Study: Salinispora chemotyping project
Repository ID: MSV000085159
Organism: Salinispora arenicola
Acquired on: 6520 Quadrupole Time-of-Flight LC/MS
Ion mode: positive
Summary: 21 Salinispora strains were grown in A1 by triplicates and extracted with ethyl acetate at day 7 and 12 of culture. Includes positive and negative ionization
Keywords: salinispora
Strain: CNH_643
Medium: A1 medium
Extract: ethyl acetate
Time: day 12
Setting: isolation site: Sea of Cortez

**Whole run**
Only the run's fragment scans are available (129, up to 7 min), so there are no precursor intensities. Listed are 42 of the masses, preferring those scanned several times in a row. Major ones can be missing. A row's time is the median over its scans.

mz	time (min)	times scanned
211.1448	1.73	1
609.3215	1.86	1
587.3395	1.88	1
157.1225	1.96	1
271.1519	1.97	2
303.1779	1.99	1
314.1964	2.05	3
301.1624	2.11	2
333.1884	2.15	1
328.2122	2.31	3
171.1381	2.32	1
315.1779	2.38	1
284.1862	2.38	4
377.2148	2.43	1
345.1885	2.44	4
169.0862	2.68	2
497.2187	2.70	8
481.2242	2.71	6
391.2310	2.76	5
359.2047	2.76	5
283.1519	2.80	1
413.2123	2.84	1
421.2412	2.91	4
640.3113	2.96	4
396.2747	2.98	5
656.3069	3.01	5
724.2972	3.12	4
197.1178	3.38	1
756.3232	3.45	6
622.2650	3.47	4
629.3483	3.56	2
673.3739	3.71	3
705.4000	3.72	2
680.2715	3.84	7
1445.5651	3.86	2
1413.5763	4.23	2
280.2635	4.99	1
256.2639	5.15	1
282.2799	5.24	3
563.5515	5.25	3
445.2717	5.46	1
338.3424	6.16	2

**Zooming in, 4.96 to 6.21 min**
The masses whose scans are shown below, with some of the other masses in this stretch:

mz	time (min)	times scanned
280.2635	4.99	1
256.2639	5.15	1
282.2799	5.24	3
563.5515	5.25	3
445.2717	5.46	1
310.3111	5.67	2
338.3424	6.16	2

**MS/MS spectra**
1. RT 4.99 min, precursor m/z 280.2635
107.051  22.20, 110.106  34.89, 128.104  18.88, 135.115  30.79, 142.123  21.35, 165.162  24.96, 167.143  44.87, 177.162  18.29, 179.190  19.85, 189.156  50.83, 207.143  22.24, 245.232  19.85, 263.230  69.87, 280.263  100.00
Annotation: Ion formula probably C18H34NO+. Much of the strong signal is not assigned to this ion.

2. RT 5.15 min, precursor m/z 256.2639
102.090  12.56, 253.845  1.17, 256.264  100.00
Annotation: C16H34NO+; most likely C16H33NO as [M+H]+. No structure assigned. A better scan would help confirm this. Confidence 0.89.
Chance of each structure for C16H33NO [M+H]+: Palmitamide, CCCCCCCCCCCCCCCC(N)=O (12%) | other (88%)
Peaks: 256.264: C16H34NO+ (precursor) | 102.090: C5H12NO+

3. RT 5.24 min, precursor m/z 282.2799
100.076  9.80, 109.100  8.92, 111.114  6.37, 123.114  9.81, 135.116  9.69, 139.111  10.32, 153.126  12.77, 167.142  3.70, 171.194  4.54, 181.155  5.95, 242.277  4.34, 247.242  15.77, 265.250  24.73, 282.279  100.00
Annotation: C18H36NO+; most likely C18H35NO as [M+H]+. No structure assigned. Confidence 0.84.
Peaks: 282.279: C18H36NO+ (precursor) | 247.242: C18H31+ (H2O + NH3 lost) | 167.142: C11H19O+ | 153.126: C10H17O+ | 139.111: C9H15O+ | 135.116: C10H15+ | 109.100: C8H13+ | 100.076: C5H10NO+

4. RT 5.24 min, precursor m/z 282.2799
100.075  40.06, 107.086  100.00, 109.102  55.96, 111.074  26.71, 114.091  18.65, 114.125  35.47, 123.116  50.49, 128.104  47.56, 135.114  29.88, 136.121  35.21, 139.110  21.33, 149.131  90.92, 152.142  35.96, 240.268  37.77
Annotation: C18H36NO+; most likely C18H35NO as [M+H]+. No structure assigned.

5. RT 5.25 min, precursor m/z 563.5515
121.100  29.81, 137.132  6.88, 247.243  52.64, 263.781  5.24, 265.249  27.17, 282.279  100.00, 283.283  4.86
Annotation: Elutes with scan 3, and together they fit one molecule, C18H35NO, as [M+H]+ there and [2M+H]+ here. That would make the ion C36H71N2O2+.
Peaks: 282.279: C18H36NO+ | 247.243: C18H31+ | 137.132: C10H17+

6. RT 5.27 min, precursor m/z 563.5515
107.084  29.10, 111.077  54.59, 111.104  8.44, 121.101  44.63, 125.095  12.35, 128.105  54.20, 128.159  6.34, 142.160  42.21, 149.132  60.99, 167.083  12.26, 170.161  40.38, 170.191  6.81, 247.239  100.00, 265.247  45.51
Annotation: Comes out with scan 3, and the two masses fit one molecule, C18H35NO, as [M+H]+ there and [2M+H]+ here. The ion is then C36H71N2O2+.

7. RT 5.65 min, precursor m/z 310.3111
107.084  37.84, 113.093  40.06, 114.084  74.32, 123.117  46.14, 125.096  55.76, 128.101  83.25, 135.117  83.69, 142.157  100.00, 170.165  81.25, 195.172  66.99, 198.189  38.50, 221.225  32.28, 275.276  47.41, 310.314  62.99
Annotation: Fragments with one fitting formula: 125.096 C8H13O+, 123.117 C9H15+.

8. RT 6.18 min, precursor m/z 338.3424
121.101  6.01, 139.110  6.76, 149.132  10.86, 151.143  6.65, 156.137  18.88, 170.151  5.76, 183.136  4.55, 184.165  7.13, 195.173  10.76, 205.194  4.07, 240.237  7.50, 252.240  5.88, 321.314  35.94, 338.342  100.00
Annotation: A weak lead: FA 22:1 amide, C22H43NO, [M+H]+. Confidence 0.58.
Peaks: 338.342: C22H44NO+ (precursor) | 321.314: C22H41O+ (NH3 lost) | 195.173: C13H23O+ | 156.137: C9H18NO+ | 149.132: C11H17+ | 121.101: C9H13+

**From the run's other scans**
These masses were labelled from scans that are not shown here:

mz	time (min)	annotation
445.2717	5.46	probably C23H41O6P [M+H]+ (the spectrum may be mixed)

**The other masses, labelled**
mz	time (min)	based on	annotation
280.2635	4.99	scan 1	tentatively C18H34NO+ (the spectrum may be mixed)
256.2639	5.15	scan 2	probably C16H33NO [M+H]+
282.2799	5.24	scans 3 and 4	probably C18H35NO [M+H]+
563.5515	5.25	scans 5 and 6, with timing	probably [2M+H]+ of the molecule that gives 282.2799 (C18H35NO)
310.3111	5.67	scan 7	unknown
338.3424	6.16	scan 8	tentatively FA 22:1 amide, C22H43NO [M+H]+, usually a lab contaminant

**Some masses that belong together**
- At 5.24 min, 2 masses probably come from one molecule, C18H35NO: 282.2799 [M+H]+ and 563.5515 [2M+H]+.